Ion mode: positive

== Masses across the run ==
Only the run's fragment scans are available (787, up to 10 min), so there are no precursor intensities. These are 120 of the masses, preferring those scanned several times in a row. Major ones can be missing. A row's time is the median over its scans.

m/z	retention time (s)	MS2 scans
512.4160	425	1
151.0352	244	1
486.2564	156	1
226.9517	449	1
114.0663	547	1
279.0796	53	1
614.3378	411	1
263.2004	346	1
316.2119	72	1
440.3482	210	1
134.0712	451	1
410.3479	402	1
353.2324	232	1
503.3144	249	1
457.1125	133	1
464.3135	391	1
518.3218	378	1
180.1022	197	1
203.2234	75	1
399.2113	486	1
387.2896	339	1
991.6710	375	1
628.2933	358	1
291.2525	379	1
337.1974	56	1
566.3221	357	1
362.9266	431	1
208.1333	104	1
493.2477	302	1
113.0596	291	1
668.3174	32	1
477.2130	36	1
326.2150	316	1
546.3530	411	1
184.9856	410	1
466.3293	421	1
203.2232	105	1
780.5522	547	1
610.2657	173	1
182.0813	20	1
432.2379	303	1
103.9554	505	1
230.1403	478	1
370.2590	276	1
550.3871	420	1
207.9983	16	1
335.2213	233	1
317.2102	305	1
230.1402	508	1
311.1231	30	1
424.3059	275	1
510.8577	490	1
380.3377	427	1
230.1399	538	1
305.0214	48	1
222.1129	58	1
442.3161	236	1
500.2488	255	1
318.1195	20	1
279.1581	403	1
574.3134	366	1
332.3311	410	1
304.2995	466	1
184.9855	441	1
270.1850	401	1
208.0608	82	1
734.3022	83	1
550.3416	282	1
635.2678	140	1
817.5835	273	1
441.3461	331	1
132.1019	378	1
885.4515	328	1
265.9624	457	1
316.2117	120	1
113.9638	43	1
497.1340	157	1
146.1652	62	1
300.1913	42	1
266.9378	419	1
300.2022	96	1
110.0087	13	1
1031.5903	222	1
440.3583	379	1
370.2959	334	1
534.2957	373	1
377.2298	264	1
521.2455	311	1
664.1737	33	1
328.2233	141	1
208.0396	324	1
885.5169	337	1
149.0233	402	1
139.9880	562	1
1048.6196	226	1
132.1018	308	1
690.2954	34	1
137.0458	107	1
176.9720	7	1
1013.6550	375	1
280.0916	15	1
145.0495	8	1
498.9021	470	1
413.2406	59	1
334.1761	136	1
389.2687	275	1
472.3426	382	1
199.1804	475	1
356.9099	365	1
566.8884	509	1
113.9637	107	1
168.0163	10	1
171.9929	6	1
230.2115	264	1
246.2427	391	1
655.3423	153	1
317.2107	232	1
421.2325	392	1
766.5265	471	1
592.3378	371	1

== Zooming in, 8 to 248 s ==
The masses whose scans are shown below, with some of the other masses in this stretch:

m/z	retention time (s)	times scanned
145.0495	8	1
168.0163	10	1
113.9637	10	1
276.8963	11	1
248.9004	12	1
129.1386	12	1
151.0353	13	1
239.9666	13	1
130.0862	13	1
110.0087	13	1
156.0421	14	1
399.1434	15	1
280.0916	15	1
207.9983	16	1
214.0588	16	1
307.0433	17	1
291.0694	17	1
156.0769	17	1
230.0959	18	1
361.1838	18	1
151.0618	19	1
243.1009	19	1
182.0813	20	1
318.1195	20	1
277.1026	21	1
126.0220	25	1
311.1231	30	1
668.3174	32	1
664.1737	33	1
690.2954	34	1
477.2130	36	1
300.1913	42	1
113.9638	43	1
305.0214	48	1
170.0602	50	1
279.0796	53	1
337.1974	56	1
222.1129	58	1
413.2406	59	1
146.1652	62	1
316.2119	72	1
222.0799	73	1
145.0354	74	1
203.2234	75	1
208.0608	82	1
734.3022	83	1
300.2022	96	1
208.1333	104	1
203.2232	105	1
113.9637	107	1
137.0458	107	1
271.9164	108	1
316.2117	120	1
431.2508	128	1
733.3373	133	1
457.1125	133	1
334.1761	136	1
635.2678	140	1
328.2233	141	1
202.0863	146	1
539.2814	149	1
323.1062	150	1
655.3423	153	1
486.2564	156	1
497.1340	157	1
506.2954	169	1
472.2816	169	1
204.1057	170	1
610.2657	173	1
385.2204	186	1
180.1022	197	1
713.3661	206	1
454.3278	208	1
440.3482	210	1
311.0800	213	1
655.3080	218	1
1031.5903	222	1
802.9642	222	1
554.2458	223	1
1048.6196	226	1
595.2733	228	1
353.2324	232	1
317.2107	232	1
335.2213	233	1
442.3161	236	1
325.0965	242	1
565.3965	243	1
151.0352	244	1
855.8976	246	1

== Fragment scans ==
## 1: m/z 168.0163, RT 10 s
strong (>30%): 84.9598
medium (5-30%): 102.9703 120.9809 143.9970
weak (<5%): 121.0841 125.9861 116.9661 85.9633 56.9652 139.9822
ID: Reads as inorganic or metal-containing ion. Confidence 0.80.

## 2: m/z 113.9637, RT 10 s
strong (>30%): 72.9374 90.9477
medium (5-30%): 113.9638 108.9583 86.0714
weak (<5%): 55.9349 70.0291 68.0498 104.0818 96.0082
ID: Probably not a sample metabolite as such: iron adduct ion, FeC2H4NO+. Confidence 0.97.

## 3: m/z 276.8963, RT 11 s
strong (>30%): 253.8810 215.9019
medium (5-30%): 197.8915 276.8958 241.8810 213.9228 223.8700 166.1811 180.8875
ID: Reads as inorganic or metal-containing ion. Confidence 0.80.

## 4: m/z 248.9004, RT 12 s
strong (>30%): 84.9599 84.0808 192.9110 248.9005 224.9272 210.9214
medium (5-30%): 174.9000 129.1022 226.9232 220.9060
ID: Mass differences fit CO to 220.9060, C2H2O3 to 174.9000. Formula: undetermined. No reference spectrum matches.

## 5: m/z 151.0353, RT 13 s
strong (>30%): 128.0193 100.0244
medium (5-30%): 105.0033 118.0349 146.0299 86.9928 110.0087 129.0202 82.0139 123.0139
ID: Probably not a sample metabolite as such: magnesium adduct ion, MgC5H7N2O2+. Confidence 0.79.

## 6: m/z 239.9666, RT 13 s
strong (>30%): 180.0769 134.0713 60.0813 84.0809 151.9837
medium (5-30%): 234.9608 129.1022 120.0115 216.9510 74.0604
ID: Reads as inorganic or metal-containing ion. This scan alone may not settle the call. Confidence 0.78.

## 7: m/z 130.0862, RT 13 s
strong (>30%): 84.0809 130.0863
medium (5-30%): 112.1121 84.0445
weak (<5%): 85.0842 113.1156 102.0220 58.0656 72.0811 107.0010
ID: [M+H]+ of C6H11NO2; best candidate, uncertain: Pipecolic acid, O=C(O)C1CCCCN1. Confidence 0.61. Likely class: Carboxylic acids and derivatives.
Peaks: 84.0445 = C4H6NO+ loss of C2H6O | 84.0809 = C5H10N+ loss of CH2O2 | 130.0863 = C6H12NO2+ (precursor)
Possible structures for C6H11NO2 [M+H]+ (probability): Pipecolic acid, O=C(O)C1CCCCN1: 61% | something else: 39%

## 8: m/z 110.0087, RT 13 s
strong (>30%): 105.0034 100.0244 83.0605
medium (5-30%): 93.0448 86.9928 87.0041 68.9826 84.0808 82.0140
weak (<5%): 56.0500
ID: Probably not a sample metabolite as such: magnesium adduct ion, MgC3H4NO2+. Confidence 0.80.

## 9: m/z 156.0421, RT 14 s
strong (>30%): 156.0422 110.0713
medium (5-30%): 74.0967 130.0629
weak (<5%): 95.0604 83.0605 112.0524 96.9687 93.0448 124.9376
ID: Reads as inorganic or metal-containing ion. This scan alone may not settle the call. Confidence 0.78.

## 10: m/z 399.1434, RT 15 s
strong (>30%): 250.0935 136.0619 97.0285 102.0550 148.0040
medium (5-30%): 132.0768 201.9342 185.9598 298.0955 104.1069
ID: Likely formula C15H23N6O5S ([M]+, ion C15H23N6O5S+). Confidence 0.90. Likely class: 5'-deoxyribonucleosides.
Peaks: 97.0285 = C5H5O2+ | 102.0550 = C4H8NO2+ | 104.1069 = C5H14NO+ | 132.0768 = C4H10N3O2+ | 136.0619 = C5H6N5+ | 185.9598 = C4N3O4S+ | 250.0935 = C10H12N5O3+ loss of C5H11NO2S

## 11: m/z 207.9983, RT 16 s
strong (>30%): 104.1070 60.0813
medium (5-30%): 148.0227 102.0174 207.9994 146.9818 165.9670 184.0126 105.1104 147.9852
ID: Tentative composition C5H8KNNaO4+. Another ion of the same compound would help confirm this. Some main peaks are unassigned, so the spectrum may be mixed.

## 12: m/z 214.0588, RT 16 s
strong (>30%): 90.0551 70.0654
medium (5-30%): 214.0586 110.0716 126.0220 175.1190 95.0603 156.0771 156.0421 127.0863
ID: Tentative composition C6H13KN3O3+. This scan alone may not settle the call. Confidence 0.74.
Peaks: 70.0654 = C4H8N+ loss of C2H5KN2O3 | 90.0551 = C3H8NO2+ loss of C3H5KN2O | 95.0603 = C5H7N2+ | 110.0716 = C5H8N3+ | 127.0863 = C6H11N2O+ loss of H2KNO2 | 156.0421 = C5H11KNO2+ loss of CH2N2O | 156.0771 = C6H10N3O2+ | 214.0586 = C6H13KN3O3+ (precursor)
Possible structures for C6H13N3O3 [M+K]+ (probability): Citrulline, NC(=O)NCCCC(N)C(=O)O: 18% | something else: 82%

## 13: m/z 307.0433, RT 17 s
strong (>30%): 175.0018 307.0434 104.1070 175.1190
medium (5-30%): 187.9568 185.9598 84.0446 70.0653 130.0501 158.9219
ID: Mass differences fit C5H8O4 to 175.0018. Fragments with one fitting formula: 130.0501 C5H8NO3+, 104.1070 C5H14NO+, 84.0446 C4H6NO+, 70.0653 C4H8N+. Commonly read as 104.1070 (choline), though other structures fit. Formula: undetermined. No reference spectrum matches.

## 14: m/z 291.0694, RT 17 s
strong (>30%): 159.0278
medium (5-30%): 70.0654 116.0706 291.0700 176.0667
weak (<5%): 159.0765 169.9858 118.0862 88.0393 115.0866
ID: [M+Na]+ of C10H12N4O5; a weak lead is Inosine, O=c1nc[nH]c2c1ncn2C1OC(CO)C(O)C1O or something close to it. Confidence 0.62. Likely class: Purine nucleosides.
Peaks: 70.0654 = C4H8N+ | 88.0393 = C3H6NO2+ | 116.0706 = C5H10NO2+ loss of C5H2N3NaO3 | 159.0278 = C5H4N4NaO+ loss of C5H8O4 | 159.0765 = C6H11N2O3+ loss of C4HN2NaO2 | 176.0667 = C5H10N3O4+ loss of C5H2NNaO | 291.0700 = C10H12N4NaO5+ (precursor)
Possible structures for C10H12N4O5 [M+Na]+ (probability): Inosine, O=c1nc[nH]c2c1ncn2C1OC(CO)C(O)C1O: 43% | O=C1N=CN=C2C1C=NN2C1OC(CO)C(O)C1O: 4% | 2-(hydroxymethyl)-5-(7H-purin-6-yloxy)oxolane-3,4-diol, OCC1OC(Oc2ncnc3nc[nH]c23)C(O)C1O: 3% | something else: 50%

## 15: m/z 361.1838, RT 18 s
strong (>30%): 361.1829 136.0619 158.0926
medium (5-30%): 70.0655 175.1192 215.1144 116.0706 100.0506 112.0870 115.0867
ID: Tentative composition C13H25N6O6+. Confidence 0.69.
Peaks: 70.0655 = C4H8N+ | 100.0506 = C3H6N3O+ | 112.0870 = C5H10N3+ | 115.0867 = C5H11N2O+ | 116.0706 = C5H10NO2+ | 136.0619 = C5H6N5+ | 158.0926 = C6H12N3O2+ | 175.1192 = C6H15N4O2+ loss of C7H10N2O4 | 215.1144 = C8H15N4O3+ loss of C5H10N2O3 | 361.1829 = C13H25N6O6+ (precursor)

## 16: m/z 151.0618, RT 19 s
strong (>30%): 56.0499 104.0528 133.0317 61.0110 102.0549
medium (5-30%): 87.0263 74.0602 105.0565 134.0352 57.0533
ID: [M+H]+ of C5H11NO2S, probably Methionine, CSCCC(N)C(=O)O. Confidence 0.86. Likely class: Carboxylic acids and derivatives. What was isolated is the M+1 isotope of that ion.

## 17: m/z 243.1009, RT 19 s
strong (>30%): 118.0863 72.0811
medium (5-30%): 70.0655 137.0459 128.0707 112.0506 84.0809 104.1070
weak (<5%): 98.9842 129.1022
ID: Fragments with one fitting formula: 137.0459 C5H5N4O+, 118.0863 C5H12NO2+, 112.0506 C4H6N3O+, 104.1070 C5H14NO+, 84.0809 C5H10N+, 72.0811 C4H10N+, 70.0655 C4H8N+. Commonly read as 70.0655 (proline immonium), though other structures fit. Formula: undetermined. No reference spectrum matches.

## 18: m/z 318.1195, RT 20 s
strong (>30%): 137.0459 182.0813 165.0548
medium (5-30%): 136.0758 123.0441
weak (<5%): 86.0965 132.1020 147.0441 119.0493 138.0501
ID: Candidate ion formulas, none certain: C14H16N5O4+, score 0.65; C14H24NO3S2+, score 0.35. If right, neutral C14H15N5O4, [M+H]+. If C14H16N5O4+: assigned ions: 182.0813 C9H12NO3+, 165.0548 C9H9O3+, 137.0459 C5H5N4O+, 136.0758 C8H10NO+, 123.0441 C7H7O2+. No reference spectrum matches.

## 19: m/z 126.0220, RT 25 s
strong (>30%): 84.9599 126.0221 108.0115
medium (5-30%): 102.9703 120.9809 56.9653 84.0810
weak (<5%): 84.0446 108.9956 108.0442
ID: Best structure, with high confidence: Taurine, NCCS(=O)(=O)O (C2H7NO3S, [M+H]+). Some main peaks are unassigned, so the spectrum may be mixed.

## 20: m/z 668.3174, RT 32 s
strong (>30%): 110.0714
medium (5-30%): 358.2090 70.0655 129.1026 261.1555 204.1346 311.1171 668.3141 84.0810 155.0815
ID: Likely formula C28H45N9O8S ([M+H]+, ion C28H46N9O8S+). Confidence 0.81.
Peaks: 70.0655 = C4H8N+ | 84.0810 = C5H10N+ | 110.0714 = C5H8N3+ | 129.1026 = C6H13N2O+ | 155.0815 = C7H11N2O2+ | 204.1346 = C8H18N3O3+ | 261.1555 = C10H21N4O4+ | 358.2090 = C15H28N5O5+ | 668.3141 = C28H46N9O8S+ (precursor)
Possible structures for C28H45N9O8S [M+H]+ (probability): CSCCC(NC(C)=O)C(=O)NC(Cc1cnc[nH]1)C(=O)N1CCCC1C(=O)NCC(=O)NCC(=O)NC(CCCCN)C(=O)O (in silico): 18% | something else: 82%

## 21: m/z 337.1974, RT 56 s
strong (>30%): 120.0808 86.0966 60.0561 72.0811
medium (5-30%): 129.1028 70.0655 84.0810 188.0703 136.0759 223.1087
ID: Fragments with one fitting formula: 136.0759 C8H10NO+, 129.1028 C6H13N2O+, 120.0808 C8H10N+, 86.0966 C5H12N+, 84.0810 C5H10N+, 72.0811 C4H10N+, 70.0655 C4H8N+. Commonly read as 120.0808 (phenylalanine immonium), 86.0966 (leucine or isoleucine immonium), 84.0810 (lysine or pipecolate immonium), though other structures fit. Formula: undetermined. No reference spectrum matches.

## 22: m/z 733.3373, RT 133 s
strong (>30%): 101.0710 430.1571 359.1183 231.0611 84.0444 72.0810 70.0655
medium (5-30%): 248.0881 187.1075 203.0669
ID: Tentative composition C29H49N8O14+. Confidence 0.66.
Peaks: 70.0655 = C4H8N+ | 72.0810 = C4H10N+ | 84.0444 = C4H6NO+ | 101.0710 = C4H9N2O+ | 187.1075 = C8H15N2O3+ | 231.0611 = C8H11N2O6+ | 248.0881 = C8H14N3O6+

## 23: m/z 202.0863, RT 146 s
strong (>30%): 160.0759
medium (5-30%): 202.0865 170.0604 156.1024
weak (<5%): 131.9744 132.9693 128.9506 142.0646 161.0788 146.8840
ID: Tentative composition C12H12NO2+. Confidence 0.50.
Peaks: 160.0759 = C10H10NO+ loss of C2H2O | 170.0604 = C11H8NO+ loss of CH4O | 202.0865 = C12H12NO2+ (precursor)

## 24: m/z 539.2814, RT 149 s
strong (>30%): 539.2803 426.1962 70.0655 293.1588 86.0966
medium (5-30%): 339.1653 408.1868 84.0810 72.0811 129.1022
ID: Fragments with one fitting formula: 129.1022 C6H13N2O+, 86.0966 C5H12N+, 84.0810 C5H10N+, 72.0811 C4H10N+, 70.0655 C4H8N+. Commonly read as 86.0966 (leucine or isoleucine immonium), 84.0810 (lysine or pipecolate immonium), 70.0655 (proline immonium), though other structures fit. Formula: undetermined. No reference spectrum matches.

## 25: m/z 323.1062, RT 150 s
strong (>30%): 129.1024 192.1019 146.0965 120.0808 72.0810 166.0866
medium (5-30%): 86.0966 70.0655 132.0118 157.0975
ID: Candidate ion formulas, none certain: C15H19N2O4S+, score 0.75. If right, neutral C15H18N2O4S, [M+H]+. If C15H19N2O4S+: peaks explained: 192.1019 C11H14NO2+, 166.0866 C9H12NO2+, 157.0975 C7H13N2O2+, 146.0965 C10H12N+, 132.0118 C4H6NO2S+, 129.1024 C6H13N2O+, 120.0808 C8H10N+, 86.0966 C5H12N+, 72.0810 C4H10N+, 70.0655 C4H8N+. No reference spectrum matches.

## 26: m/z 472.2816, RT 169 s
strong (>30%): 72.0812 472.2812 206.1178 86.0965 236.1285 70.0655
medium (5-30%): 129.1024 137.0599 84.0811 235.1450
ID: Likely formula C26H37N3O5 ([M+H]+, ion C26H38N3O5+). Confidence 0.87. Likely class: Phenols. This scan alone may not settle the call.
Peaks: 70.0655 = C4H8N+ | 72.0812 = C4H10N+ | 84.0811 = C5H10N+ | 86.0965 = C5H12N+ | 129.1024 = C6H13N2O+ | 137.0599 = C8H9O2+ | 206.1178 = C12H16NO2+ | 235.1450 = C13H19N2O2+ | 236.1285 = C13H18NO3+ | 472.2812 = C26H38N3O5+ (precursor)
Possible structures for C26H37N3O5 [M+H]+ (probability): COc1cc(CCC(=O)NCCCN(CCCCN)C(=O)CCc2ccc(O)cc2)ccc1O (in silico): 10% | COc1cc(CCC(=O)N(CCCCN)CCCNC(=O)CCc2ccc(O)cc2)ccc1O (in silico): 4% | something else: 86%

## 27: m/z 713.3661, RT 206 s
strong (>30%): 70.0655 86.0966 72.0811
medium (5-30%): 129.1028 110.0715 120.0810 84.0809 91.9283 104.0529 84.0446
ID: Fragments with one fitting formula: 129.1028 C6H13N2O+, 120.0810 C8H10N+, 110.0715 C5H8N3+, 86.0966 C5H12N+, 84.0809 C5H10N+, 84.0446 C4H6NO+, 72.0811 C4H10N+, 70.0655 C4H8N+. Commonly read as 86.0966 (leucine or isoleucine immonium), 70.0655 (proline immonium), though other structures fit. Formula: undetermined. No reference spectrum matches.

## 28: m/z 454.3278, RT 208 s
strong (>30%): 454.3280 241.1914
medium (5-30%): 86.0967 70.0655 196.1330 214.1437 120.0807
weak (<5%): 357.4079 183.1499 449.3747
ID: Candidate ion formulas, none certain: C24H44N3O5+, score 0.82. If right, neutral C24H43N3O5, [M+H]+. If C24H44N3O5+: peaks explained: 241.1914 C13H25N2O2+, 214.1437 C11H20NO3+, 196.1330 C11H18NO2+, 183.1499 C10H19N2O+, 120.0807 C8H10N+, 86.0967 C5H12N+, 70.0655 C4H8N+. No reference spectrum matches.

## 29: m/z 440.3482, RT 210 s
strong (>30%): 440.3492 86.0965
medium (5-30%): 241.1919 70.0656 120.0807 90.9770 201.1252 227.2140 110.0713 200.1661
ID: Fragments with one fitting formula: 120.0807 C8H10N+, 110.0713 C5H8N3+, 86.0965 C5H12N+, 70.0656 C4H8N+. Commonly read as 120.0807 (phenylalanine immonium), 110.0713 (histidine immonium), 70.0656 (proline immonium), though other structures fit. Candidate ion formulas, none certain: C24H46N3O4+, score 0.30. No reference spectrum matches.

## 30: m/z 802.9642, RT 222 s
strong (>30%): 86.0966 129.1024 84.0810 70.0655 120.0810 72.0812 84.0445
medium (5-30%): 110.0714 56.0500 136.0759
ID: Fragments with one fitting formula: 136.0759 C8H10NO+, 129.1024 C6H13N2O+, 120.0810 C8H10N+, 110.0714 C5H8N3+, 86.0966 C5H12N+, 84.0810 C5H10N+, 84.0445 C4H6NO+, 72.0812 C4H10N+, 70.0655 C4H8N+, 56.0500 C3H6N+. Commonly read as 136.0759 (tyrosine immonium), 120.0810 (phenylalanine immonium), 110.0714 (histidine immonium), though other structures fit. Formula: undetermined. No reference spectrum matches.

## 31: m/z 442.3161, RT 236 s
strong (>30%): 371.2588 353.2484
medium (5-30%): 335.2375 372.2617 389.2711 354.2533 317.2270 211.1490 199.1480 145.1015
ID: [M+NH4]+ of C24H40O6; best candidate, uncertain: CC(CCC(=O)O)C1CCC2C3C(O)C(O)C4CC(O)CCC4(C)C3CC(O)C12C. Confidence 0.68. Likely class: Steroids and steroid derivatives.
Peaks: 145.1015 = C11H13+ | 199.1480 = C15H19+ | 211.1490 = C16H19+ | 353.2484 = C24H33O2+ | 371.2588 = C24H35O3+
Possible structures for C24H40O6 [M+NH4]+ (probability): CC(CCC(=O)O)C1CCC2C3C(O)C(O)C4CC(O)CCC4(C)C3CC(O)C12C: 68% | CC(CCC(=O)O)C1CCC2C3C(O)CC4(O)CC(O)CCC4(C)C3CC(O)C12C: 4% | 2b-Hydroxycholate, CC(CCC(=O)O)C1CCC2C3C(O)CC4CC(O)C(O)CC4(C)C3CC(O)C12C: 3% | something else: 25%

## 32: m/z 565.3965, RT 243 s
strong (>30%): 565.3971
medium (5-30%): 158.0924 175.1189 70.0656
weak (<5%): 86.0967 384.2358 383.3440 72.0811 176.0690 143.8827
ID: Tentative composition C30H53N4O6+. Confidence 0.76. Likely class: Steroids and steroid derivatives.
Peaks: 70.0656 = C4H8N+ | 72.0811 = C4H10N+ | 86.0967 = C5H12N+ | 158.0924 = C6H12N3O2+ | 175.1189 = C6H15N4O2+ | 565.3971 = C30H53N4O6+ (precursor)
Possible structures for C30H52N4O6 [M+H]+ (probability): CC(CCC(=O)NC(N)=NCCCC(N)C(=O)O)C1CCC2C3C(O)CC4CC(O)CCC4(C)C3CC(O)C12C: 11% | Arg-CA, CC(CCC(=O)NC(CCCNC(=N)N)C(=O)O)C1CCC2C3C(O)CC4CC(O)CCC4(C)C3CC(O)C12C: 4% | something else: 85%

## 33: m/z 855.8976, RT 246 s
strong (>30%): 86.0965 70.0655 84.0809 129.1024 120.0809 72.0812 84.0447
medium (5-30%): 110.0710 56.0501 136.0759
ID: Fragments with one fitting formula: 136.0759 C8H10NO+, 129.1024 C6H13N2O+, 120.0809 C8H10N+, 110.0710 C5H8N3+, 86.0965 C5H12N+, 84.0809 C5H10N+, 84.0447 C4H6NO+, 72.0812 C4H10N+, 70.0655 C4H8N+. Commonly read as 136.0759 (tyrosine immonium), 120.0809 (phenylalanine immonium), 110.0710 (histidine immonium), though other structures fit. Formula: undetermined. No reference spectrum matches.

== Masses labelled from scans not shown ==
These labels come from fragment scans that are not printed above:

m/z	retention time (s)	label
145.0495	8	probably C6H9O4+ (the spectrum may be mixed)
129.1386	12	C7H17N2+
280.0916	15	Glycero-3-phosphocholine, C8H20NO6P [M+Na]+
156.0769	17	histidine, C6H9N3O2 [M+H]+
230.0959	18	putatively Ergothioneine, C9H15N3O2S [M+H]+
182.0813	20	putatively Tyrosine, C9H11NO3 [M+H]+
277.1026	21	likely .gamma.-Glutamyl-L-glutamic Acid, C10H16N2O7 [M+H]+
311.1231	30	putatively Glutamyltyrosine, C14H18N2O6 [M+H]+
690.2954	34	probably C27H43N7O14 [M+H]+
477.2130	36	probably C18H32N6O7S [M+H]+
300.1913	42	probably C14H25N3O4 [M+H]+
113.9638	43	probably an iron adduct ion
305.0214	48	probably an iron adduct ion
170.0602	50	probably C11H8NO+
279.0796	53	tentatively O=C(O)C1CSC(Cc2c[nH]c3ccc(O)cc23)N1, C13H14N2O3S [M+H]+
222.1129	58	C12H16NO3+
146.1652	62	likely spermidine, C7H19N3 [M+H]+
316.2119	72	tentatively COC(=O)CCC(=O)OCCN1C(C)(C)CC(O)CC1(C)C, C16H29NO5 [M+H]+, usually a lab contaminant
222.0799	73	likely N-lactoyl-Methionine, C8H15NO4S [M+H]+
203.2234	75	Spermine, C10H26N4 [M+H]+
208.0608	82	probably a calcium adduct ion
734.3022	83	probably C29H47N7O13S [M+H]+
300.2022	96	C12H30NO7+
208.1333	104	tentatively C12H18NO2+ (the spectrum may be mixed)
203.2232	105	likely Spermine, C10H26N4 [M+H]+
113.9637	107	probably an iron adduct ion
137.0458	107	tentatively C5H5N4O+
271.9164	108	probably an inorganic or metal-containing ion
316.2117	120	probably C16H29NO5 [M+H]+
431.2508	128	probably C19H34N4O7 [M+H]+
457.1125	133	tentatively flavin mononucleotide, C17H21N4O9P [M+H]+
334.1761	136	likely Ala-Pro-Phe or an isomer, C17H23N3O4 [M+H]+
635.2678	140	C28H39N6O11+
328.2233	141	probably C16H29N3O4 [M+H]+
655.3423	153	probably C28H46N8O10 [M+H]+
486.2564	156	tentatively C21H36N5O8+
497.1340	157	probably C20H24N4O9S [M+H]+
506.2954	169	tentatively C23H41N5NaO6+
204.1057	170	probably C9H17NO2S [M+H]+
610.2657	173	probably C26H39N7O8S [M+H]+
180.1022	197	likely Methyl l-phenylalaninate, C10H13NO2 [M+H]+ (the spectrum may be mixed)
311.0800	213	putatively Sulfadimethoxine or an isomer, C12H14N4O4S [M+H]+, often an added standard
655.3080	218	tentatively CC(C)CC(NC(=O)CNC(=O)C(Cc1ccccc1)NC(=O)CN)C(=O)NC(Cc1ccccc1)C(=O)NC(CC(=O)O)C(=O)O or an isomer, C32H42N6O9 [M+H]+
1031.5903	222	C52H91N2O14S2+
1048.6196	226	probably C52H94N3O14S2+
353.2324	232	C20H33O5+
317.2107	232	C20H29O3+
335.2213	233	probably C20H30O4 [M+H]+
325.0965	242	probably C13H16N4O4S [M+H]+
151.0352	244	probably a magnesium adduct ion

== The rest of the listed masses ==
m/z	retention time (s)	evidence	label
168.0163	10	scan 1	probably an inorganic or metal-containing ion
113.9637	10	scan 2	probably an iron adduct ion
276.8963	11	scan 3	probably an inorganic or metal-containing ion
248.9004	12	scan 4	unknown
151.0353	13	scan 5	probably a magnesium adduct ion
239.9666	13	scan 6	probably an inorganic or metal-containing ion
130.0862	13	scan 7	tentatively Pipecolic acid, C6H11NO2 [M+H]+
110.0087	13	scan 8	probably a magnesium adduct ion
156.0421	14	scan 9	probably an inorganic or metal-containing ion
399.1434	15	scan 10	probably C15H23N6O5S [M]+
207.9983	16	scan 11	tentatively C5H8KNNaO4+ (the spectrum may be mixed)
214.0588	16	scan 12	tentatively C6H13KN3O3+
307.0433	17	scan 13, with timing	probably [M+K]+ of the molecule that gives 291.0694 (tentatively Inosine or an isomer)
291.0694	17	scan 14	tentatively Inosine or an isomer, C10H12N4O5 [M+Na]+
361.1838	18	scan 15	tentatively C13H25N6O6+
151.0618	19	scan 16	perhaps an isotope peak of C5H12NO2S+
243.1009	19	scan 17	unknown
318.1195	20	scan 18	unknown
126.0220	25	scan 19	likely Taurine, C2H7NO3S [M+H]+ (the spectrum may be mixed)
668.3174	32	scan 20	probably C28H45N9O8S [M+H]+
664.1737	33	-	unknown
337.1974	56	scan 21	unknown
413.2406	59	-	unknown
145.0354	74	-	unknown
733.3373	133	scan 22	tentatively C29H49N8O14+
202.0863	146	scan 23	tentatively C12H12NO2+
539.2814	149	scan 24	unknown
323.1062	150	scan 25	unknown
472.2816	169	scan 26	probably C26H37N3O5 [M+H]+
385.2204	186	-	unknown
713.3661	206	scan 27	unknown
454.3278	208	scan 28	unknown
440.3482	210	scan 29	unknown
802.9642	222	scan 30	unknown
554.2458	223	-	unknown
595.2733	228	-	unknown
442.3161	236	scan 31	tentatively CC(CCC(=O)O)C1CCC2C3C(O)C(O)C4CC(O)CCC4(C)C3CC(O)C12C, C24H40O6 [M+NH4]+
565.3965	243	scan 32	tentatively C30H53N4O6+
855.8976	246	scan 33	unknown

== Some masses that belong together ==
- At 17 s, 2 masses probably come from one molecule, tentatively Inosine or an isomer (C10H12N4O5): 291.0694 [M+Na]+ and 307.0433 [M+K]+.